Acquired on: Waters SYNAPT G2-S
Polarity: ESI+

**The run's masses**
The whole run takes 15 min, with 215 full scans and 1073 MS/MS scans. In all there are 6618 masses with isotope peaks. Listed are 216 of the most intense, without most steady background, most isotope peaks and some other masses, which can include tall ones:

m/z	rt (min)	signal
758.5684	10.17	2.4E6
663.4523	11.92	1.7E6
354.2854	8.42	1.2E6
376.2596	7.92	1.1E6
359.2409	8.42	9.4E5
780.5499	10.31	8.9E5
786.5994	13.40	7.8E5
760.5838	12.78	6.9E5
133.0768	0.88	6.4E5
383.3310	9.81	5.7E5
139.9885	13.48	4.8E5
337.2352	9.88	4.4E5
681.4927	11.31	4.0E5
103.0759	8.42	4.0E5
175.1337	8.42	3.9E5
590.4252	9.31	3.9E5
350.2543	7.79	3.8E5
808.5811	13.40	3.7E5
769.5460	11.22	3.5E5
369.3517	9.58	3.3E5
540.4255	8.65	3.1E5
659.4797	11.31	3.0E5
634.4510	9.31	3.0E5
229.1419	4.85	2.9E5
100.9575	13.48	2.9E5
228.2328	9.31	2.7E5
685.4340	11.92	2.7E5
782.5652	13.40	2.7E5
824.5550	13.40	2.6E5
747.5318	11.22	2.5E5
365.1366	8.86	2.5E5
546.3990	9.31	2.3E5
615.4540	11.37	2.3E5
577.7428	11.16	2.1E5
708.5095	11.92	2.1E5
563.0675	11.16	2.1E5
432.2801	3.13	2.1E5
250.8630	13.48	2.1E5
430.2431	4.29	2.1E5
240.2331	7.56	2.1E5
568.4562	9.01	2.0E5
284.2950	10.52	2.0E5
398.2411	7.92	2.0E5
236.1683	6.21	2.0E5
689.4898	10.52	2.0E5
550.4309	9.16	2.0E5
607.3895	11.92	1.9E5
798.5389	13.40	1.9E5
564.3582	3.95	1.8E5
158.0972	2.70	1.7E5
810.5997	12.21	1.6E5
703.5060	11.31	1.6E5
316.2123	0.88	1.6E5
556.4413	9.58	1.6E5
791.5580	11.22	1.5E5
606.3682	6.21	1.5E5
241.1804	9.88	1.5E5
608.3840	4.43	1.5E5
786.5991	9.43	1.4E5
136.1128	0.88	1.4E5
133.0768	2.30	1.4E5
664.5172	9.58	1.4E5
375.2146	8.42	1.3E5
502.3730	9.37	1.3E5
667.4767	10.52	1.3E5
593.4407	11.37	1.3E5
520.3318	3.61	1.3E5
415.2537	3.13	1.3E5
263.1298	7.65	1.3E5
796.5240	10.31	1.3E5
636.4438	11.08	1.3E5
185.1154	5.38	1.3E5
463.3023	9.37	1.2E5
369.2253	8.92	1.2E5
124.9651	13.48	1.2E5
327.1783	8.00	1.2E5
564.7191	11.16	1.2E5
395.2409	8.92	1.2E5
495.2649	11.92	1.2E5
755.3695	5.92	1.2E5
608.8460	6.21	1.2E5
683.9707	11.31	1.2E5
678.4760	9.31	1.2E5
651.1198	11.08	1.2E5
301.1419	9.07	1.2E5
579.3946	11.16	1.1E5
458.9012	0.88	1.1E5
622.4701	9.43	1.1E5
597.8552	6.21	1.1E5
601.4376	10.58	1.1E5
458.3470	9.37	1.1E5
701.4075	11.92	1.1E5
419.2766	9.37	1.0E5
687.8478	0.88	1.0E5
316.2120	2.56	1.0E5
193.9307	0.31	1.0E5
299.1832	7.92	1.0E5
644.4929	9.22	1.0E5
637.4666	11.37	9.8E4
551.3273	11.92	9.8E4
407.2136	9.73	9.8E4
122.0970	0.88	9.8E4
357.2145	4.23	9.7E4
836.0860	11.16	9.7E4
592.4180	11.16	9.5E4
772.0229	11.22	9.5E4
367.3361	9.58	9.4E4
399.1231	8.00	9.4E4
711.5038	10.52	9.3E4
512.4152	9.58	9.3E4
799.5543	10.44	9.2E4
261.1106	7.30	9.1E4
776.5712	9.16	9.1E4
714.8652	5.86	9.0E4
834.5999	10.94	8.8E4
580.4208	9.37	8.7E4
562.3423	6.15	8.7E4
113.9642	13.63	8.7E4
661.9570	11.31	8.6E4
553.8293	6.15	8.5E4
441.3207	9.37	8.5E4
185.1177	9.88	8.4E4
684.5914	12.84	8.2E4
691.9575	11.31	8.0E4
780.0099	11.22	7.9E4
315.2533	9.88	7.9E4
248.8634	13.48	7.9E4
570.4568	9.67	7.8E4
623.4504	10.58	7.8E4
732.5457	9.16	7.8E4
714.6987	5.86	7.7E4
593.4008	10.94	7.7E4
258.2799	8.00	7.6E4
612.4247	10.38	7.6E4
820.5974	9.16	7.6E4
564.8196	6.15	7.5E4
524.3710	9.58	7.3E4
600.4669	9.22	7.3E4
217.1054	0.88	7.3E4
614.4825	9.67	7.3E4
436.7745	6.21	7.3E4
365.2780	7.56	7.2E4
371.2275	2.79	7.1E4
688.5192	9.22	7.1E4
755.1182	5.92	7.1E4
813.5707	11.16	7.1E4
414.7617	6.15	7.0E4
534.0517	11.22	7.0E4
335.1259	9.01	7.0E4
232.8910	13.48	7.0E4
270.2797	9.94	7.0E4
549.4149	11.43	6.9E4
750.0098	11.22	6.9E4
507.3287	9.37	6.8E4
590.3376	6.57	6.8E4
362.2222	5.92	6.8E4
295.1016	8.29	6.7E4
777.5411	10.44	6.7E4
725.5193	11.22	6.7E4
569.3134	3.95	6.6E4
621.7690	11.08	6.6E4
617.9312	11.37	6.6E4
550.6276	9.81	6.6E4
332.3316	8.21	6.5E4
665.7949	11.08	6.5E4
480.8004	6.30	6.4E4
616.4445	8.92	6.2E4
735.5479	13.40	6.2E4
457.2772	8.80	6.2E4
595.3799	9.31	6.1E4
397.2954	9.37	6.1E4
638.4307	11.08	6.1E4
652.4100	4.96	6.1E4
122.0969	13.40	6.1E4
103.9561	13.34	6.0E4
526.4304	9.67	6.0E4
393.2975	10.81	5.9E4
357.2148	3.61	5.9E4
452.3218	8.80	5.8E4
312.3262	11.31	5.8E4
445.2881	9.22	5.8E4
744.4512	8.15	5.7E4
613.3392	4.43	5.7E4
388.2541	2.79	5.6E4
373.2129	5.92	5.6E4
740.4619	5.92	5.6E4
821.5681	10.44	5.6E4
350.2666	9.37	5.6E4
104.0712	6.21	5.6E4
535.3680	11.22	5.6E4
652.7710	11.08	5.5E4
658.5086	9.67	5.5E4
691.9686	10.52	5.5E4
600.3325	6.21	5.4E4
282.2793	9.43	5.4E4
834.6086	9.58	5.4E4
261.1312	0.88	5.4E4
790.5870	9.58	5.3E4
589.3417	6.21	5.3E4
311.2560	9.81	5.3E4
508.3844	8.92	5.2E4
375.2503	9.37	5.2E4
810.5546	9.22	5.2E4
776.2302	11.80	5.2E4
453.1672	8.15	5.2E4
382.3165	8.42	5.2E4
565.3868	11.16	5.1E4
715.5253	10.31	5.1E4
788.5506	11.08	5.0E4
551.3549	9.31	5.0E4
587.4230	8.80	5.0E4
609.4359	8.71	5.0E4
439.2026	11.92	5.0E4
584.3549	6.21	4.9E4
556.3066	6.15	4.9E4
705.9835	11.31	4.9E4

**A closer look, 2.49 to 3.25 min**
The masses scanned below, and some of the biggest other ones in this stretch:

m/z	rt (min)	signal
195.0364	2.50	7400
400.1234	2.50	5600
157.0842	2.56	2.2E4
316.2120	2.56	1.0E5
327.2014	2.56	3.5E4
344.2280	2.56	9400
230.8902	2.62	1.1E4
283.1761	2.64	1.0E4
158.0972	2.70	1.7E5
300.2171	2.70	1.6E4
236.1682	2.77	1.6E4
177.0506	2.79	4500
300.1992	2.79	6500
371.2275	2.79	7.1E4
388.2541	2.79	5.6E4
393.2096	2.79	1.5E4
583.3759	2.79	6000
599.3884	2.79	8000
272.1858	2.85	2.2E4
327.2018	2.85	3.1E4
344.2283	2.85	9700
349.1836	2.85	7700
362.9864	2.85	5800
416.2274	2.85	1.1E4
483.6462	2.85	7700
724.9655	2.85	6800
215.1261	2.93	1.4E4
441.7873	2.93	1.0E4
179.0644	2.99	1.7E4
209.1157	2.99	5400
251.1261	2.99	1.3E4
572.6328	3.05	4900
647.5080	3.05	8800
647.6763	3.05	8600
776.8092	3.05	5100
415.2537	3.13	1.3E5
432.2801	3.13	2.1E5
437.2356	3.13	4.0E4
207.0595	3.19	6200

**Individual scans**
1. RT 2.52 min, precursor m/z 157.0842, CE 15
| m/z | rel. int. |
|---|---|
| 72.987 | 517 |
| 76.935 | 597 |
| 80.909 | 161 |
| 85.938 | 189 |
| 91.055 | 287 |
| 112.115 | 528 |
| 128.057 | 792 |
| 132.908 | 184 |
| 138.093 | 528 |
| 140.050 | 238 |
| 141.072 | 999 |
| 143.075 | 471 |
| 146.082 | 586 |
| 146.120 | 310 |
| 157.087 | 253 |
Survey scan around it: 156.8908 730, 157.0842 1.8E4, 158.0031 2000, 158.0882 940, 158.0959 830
No confident match or formula.

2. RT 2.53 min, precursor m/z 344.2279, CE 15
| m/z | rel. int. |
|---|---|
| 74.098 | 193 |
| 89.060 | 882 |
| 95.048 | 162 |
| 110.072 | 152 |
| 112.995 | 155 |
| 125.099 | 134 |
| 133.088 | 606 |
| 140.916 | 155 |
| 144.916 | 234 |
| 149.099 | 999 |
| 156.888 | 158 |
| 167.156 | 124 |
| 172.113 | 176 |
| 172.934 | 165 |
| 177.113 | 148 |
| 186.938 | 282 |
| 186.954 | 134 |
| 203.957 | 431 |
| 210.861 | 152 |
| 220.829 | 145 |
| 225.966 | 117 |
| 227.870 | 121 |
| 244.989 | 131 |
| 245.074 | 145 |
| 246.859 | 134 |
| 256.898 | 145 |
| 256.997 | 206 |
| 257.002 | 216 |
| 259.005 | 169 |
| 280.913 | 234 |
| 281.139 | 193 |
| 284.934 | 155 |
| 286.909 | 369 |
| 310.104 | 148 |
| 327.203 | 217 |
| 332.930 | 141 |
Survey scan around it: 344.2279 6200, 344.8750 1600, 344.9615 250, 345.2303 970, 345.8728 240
Assigned ions: 327.203 C14H31O8+, 172.113 C12H14N+, 95.048 C6H7O+, 89.060 C4H9O2+. Best ion formula, uncertain: C14H34NO8+. Some main peaks are unassigned, so the spectrum may be mixed.

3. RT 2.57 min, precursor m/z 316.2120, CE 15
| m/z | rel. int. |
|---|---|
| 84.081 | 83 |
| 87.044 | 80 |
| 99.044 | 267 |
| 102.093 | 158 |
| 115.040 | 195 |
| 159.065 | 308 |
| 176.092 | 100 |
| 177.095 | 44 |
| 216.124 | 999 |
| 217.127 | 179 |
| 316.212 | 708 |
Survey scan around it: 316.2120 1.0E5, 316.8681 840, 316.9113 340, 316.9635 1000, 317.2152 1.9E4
Fragment formulas: 216.124 C10H18NO4+, 159.065 C7H11O4+, 115.040 C5H7O3+, 99.044 C5H7O2+. [M+H]+ of C16H29NO5; a weak lead is COC(=O)CCC(=O)OCCN1C(C)(C)CC(O)CC1(C)C or something close to it.
Possible structures for C16H29NO5 [M+H]+ (probability):
- COC(=O)CCC(=O)OCCN1C(C)(C)CC(O)CC1(C)C 0.37
- none of these 0.63

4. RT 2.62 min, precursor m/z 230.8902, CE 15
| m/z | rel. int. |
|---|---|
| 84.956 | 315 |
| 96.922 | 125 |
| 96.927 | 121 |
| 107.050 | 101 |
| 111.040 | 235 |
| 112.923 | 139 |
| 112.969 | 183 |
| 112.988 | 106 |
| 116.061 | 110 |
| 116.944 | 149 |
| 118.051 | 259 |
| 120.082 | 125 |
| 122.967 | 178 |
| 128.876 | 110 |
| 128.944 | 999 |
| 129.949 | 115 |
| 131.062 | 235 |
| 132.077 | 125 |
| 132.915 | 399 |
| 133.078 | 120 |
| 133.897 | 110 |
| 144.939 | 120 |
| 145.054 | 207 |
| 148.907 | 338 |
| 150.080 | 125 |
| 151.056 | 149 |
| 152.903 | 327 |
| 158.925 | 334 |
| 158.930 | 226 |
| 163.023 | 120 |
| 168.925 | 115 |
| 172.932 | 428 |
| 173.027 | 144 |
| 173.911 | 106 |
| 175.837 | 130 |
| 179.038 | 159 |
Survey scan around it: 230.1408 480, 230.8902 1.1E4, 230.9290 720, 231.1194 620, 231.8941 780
Mass differences fit H3PO4 to 132.915.

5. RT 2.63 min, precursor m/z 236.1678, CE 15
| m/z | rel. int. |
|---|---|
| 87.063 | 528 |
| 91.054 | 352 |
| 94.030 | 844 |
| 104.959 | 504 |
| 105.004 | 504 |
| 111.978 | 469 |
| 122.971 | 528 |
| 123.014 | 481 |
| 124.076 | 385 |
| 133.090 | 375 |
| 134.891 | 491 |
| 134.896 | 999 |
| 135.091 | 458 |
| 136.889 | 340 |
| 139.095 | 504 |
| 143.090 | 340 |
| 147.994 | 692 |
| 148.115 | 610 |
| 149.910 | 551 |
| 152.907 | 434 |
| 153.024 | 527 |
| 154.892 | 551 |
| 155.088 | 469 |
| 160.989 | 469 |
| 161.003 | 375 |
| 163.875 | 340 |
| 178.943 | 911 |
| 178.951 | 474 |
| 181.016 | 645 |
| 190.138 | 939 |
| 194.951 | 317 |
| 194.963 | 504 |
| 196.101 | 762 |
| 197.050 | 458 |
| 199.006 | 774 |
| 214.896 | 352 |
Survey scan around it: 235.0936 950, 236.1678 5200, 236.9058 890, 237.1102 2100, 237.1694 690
No annotation.

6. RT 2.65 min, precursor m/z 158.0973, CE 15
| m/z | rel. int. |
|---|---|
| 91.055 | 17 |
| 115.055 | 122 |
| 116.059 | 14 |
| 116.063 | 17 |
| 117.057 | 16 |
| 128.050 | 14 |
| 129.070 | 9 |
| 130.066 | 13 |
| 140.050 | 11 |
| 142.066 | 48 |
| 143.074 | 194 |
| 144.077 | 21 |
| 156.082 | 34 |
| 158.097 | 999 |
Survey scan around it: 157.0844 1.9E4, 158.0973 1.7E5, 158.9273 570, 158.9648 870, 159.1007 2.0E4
Fragments: 142.066 C10H8N+, 115.055 C9H7+. C11H12N+; most likely C11H11N as [M+H]+. No structure assigned.

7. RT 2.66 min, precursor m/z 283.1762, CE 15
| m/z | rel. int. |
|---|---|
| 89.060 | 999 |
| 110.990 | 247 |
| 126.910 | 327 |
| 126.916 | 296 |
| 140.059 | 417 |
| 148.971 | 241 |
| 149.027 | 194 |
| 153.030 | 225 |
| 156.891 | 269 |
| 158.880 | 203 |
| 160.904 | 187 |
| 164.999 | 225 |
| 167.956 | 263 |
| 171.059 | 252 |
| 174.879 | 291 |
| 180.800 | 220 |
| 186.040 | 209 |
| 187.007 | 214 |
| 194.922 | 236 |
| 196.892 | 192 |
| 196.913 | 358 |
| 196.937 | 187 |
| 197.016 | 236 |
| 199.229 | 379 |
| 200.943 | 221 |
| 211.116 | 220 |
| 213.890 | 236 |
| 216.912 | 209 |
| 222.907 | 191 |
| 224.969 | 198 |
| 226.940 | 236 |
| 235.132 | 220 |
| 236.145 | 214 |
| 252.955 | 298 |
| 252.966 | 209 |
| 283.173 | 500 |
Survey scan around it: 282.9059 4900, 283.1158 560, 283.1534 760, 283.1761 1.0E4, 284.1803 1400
No annotation. The spectrum may be mixed.

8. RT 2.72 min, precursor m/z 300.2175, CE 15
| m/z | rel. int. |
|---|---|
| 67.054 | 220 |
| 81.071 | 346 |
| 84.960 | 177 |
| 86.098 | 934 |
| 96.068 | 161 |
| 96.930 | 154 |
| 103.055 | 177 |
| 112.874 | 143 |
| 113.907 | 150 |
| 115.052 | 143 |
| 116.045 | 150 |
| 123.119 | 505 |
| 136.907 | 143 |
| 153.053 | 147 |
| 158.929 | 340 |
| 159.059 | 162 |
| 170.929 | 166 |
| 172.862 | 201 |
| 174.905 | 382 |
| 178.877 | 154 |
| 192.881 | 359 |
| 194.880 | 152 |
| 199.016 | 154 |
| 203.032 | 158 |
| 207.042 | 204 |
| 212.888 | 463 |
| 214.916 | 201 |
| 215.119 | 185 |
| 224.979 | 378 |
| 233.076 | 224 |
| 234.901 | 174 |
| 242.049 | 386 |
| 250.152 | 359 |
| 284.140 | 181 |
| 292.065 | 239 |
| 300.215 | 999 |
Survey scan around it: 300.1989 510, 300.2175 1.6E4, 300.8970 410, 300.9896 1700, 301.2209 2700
No annotation.

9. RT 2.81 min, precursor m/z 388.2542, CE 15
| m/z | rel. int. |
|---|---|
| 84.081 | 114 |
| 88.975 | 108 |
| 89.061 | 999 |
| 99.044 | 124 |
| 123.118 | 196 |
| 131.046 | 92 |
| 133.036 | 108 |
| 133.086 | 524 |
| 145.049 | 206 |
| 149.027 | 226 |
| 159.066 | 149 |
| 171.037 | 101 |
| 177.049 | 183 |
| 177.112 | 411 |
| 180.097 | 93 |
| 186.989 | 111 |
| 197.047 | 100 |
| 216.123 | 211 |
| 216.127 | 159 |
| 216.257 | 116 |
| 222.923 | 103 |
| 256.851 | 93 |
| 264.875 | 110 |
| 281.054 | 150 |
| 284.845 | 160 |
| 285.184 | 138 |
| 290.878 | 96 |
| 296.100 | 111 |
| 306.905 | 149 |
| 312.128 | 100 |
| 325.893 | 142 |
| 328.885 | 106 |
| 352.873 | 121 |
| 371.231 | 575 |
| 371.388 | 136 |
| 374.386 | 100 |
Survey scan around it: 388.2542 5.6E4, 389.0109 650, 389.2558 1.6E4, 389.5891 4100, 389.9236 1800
Best ion formula, uncertain: C16H38NO9+. The call may need more than this one scan.

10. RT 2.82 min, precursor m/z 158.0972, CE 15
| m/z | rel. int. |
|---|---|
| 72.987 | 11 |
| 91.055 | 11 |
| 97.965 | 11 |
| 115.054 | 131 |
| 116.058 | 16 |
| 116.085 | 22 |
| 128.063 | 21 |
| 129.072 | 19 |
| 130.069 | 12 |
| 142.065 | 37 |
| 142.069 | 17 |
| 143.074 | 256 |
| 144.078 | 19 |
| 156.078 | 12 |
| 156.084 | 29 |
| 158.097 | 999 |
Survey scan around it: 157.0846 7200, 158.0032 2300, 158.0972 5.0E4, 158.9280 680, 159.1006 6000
Assigned ions: 142.065 C10H8N+, 115.054 C9H7+, 91.055 C7H7+. C11H12N+; most likely C11H11N as [M+H]+. No structure assigned.

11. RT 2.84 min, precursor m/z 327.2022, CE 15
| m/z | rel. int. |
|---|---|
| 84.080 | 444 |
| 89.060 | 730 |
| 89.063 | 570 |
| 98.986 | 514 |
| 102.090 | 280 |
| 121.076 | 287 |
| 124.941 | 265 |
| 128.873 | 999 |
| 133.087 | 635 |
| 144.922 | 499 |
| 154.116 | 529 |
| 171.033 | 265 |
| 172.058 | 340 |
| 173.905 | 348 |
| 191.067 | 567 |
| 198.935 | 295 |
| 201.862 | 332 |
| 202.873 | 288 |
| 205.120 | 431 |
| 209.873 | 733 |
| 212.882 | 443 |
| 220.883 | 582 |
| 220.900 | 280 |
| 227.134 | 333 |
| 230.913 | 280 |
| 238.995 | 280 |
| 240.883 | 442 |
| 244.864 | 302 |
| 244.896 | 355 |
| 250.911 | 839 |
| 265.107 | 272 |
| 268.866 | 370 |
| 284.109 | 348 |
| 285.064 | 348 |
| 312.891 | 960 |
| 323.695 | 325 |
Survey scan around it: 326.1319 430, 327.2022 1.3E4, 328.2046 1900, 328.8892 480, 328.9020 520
Unknown.

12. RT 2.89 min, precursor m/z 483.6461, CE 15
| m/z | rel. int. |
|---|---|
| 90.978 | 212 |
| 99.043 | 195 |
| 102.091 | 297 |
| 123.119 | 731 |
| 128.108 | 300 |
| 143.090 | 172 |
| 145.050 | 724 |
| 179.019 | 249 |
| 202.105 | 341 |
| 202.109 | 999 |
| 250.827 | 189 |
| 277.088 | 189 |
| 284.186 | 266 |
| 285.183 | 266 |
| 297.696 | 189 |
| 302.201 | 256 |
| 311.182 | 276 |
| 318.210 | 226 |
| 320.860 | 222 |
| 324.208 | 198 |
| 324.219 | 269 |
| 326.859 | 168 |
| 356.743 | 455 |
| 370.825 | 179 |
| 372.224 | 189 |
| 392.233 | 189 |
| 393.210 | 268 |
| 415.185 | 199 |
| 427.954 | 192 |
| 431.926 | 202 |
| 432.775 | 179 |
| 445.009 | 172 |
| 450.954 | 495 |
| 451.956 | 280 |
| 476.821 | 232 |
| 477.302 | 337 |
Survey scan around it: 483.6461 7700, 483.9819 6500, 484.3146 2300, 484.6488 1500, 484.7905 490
Likely multiply charged ion. Another ion of the same compound would help confirm this. The spectrum may be mixed.

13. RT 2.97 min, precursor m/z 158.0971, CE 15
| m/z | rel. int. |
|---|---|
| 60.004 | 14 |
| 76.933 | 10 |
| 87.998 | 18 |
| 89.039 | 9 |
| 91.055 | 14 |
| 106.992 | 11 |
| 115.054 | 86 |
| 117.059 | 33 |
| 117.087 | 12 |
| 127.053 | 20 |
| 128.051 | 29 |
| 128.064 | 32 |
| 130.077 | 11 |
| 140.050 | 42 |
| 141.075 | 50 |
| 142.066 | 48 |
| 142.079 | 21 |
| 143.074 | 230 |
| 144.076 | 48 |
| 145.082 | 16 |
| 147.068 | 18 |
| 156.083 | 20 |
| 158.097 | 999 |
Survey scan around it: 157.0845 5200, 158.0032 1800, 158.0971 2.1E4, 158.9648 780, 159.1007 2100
C11H12N+; most likely C11H11N as [M+H]+. No structure assigned. This scan alone may not settle the call.

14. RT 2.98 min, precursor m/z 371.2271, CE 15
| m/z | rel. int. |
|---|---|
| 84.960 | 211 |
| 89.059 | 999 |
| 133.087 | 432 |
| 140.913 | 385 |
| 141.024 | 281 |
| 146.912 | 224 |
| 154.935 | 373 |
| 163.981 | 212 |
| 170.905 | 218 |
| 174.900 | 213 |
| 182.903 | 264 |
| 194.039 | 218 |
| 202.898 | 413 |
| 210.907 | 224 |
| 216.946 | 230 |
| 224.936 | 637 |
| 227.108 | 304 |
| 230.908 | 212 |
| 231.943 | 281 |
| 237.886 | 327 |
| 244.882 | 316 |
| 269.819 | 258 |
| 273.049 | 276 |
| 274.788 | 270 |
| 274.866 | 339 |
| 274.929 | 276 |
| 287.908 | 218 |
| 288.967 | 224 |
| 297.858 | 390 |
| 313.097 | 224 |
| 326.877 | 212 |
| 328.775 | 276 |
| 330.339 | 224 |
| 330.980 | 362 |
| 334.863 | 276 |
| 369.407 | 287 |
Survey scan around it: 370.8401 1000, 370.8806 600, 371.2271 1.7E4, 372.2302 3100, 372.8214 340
Elutes with scan 9, and together they fit one molecule, C16H34O9, as [M+NH4]+ there and [M+H]+ here. Going by this scan only: No confident match or formula.

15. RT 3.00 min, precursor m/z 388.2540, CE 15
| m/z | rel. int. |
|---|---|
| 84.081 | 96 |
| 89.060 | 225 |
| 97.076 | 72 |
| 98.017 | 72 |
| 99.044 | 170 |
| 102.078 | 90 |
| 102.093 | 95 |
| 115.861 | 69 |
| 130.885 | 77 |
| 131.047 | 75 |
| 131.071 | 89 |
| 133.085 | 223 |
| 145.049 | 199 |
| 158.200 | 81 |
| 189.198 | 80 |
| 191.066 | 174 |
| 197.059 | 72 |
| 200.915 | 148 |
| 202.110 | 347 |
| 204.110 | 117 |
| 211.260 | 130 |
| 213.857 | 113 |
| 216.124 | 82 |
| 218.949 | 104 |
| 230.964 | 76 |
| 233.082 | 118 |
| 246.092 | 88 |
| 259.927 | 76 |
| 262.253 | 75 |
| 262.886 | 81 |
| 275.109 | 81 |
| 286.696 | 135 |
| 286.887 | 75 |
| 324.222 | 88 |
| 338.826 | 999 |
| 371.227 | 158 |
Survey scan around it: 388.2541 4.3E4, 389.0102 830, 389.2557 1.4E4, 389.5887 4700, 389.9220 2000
Best ion formula, uncertain: C16H38NO9+. The call may need more than this one scan. Some main peaks are unassigned, so the spectrum may be mixed.

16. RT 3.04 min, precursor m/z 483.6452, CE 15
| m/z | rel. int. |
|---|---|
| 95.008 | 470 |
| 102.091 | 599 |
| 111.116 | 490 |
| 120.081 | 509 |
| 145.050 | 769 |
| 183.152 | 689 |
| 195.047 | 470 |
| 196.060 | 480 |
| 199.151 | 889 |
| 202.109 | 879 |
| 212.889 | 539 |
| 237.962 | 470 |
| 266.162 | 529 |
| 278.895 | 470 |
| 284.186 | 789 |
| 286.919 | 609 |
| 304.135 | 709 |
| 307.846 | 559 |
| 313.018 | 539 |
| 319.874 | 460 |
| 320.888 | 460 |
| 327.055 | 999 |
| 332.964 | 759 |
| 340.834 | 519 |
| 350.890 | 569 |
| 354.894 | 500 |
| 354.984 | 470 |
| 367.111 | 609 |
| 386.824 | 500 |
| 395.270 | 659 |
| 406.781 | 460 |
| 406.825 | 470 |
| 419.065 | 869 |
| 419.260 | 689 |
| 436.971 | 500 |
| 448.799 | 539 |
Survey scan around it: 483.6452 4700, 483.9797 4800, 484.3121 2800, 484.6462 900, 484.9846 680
Likely multiply charged ion. Another ion of the same compound would help confirm this. The spectrum may be mixed.

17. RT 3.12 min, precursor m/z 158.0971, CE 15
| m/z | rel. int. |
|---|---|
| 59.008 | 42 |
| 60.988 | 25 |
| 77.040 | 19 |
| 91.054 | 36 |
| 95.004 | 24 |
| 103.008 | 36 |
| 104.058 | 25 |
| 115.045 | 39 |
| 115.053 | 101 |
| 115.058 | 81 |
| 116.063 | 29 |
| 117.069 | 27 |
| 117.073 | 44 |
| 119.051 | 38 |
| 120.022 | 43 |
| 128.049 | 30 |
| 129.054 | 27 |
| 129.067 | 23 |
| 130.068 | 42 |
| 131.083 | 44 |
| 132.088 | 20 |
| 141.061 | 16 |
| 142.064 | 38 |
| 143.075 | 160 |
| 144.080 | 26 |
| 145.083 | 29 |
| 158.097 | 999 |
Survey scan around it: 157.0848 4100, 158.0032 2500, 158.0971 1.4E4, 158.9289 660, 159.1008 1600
Best ion formula, uncertain: C11H12N+. The call may need more than this one scan.

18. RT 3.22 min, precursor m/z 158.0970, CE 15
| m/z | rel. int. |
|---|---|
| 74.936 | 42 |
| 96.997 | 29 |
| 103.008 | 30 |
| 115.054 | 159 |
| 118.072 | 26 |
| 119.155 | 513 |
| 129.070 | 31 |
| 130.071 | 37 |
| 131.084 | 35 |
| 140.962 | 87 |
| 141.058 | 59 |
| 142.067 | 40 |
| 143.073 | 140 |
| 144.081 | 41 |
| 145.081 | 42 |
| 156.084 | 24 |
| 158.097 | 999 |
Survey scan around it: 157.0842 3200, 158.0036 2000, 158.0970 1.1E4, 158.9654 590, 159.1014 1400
Best ion formula, uncertain: C11H12N+. The call may need more than this one scan.

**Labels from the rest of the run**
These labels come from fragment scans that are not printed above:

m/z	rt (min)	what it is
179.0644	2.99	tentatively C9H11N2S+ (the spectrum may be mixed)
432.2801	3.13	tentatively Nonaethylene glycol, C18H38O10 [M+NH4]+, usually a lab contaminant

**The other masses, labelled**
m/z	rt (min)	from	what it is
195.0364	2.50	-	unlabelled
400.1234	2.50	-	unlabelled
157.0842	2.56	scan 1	unlabelled
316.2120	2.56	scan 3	tentatively COC(=O)CCC(=O)OCCN1C(C)(C)CC(O)CC1(C)C or an isomer, C16H29NO5 [M+H]+, usually a lab contaminant
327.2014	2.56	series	probably a PEG-type polymer or detergent, one of a series 44.026 Da apart in neutral mass
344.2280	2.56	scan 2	tentatively C14H34NO8+ (the spectrum may be mixed)
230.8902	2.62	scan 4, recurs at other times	unlabelled (perhaps background, or a peak's tail)
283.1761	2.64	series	probably a PEG-type polymer or detergent, one of a series 44.026 Da apart in neutral mass
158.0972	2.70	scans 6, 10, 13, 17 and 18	probably C11H11N [M+H]+
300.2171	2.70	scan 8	unlabelled
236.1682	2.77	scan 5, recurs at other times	unlabelled (perhaps background, or a peak's tail)
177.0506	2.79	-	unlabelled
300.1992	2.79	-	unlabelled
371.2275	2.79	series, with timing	probably [M+H]+ of the molecule that gives 388.2541 (tentatively C16H34O9)
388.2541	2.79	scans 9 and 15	tentatively C16H38NO9+, which with 371.2275 and 393.2096 fits [M+NH4]+ of C16H34O9
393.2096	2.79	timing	probably [M+Na]+ of the molecule that gives 388.2541 (tentatively C16H34O9)
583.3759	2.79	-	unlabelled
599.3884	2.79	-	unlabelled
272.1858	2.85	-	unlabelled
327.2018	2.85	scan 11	unlabelled
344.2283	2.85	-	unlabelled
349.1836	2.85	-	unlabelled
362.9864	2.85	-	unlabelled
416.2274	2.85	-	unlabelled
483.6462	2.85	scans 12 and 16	probably a multiply charged ion
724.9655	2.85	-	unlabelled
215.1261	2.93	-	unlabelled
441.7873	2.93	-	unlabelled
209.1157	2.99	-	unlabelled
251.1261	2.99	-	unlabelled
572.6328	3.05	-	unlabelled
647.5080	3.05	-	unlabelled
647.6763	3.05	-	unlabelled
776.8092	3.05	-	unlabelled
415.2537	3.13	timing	probably [M+H]+ of the molecule that gives 432.2801 (tentatively Nonaethylene glycol), usually a lab contaminant
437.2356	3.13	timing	probably [M+Na]+ of the molecule that gives 432.2801 (tentatively Nonaethylene glycol), usually a lab contaminant
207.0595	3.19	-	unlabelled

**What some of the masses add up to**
- At 2.79 min, 3 masses probably come from one molecule, C16H34O9: 388.2541 [M+NH4]+, 371.2275 [M+H]+ and 393.2096 [M+Na]+.
- At 3.13 min, 3 masses probably come from one molecule, tentatively Nonaethylene glycol (C18H38O10), usually a lab contaminant: 432.2801 [M+NH4]+, 415.2537 [M+H]+ and 437.2356 [M+Na]+.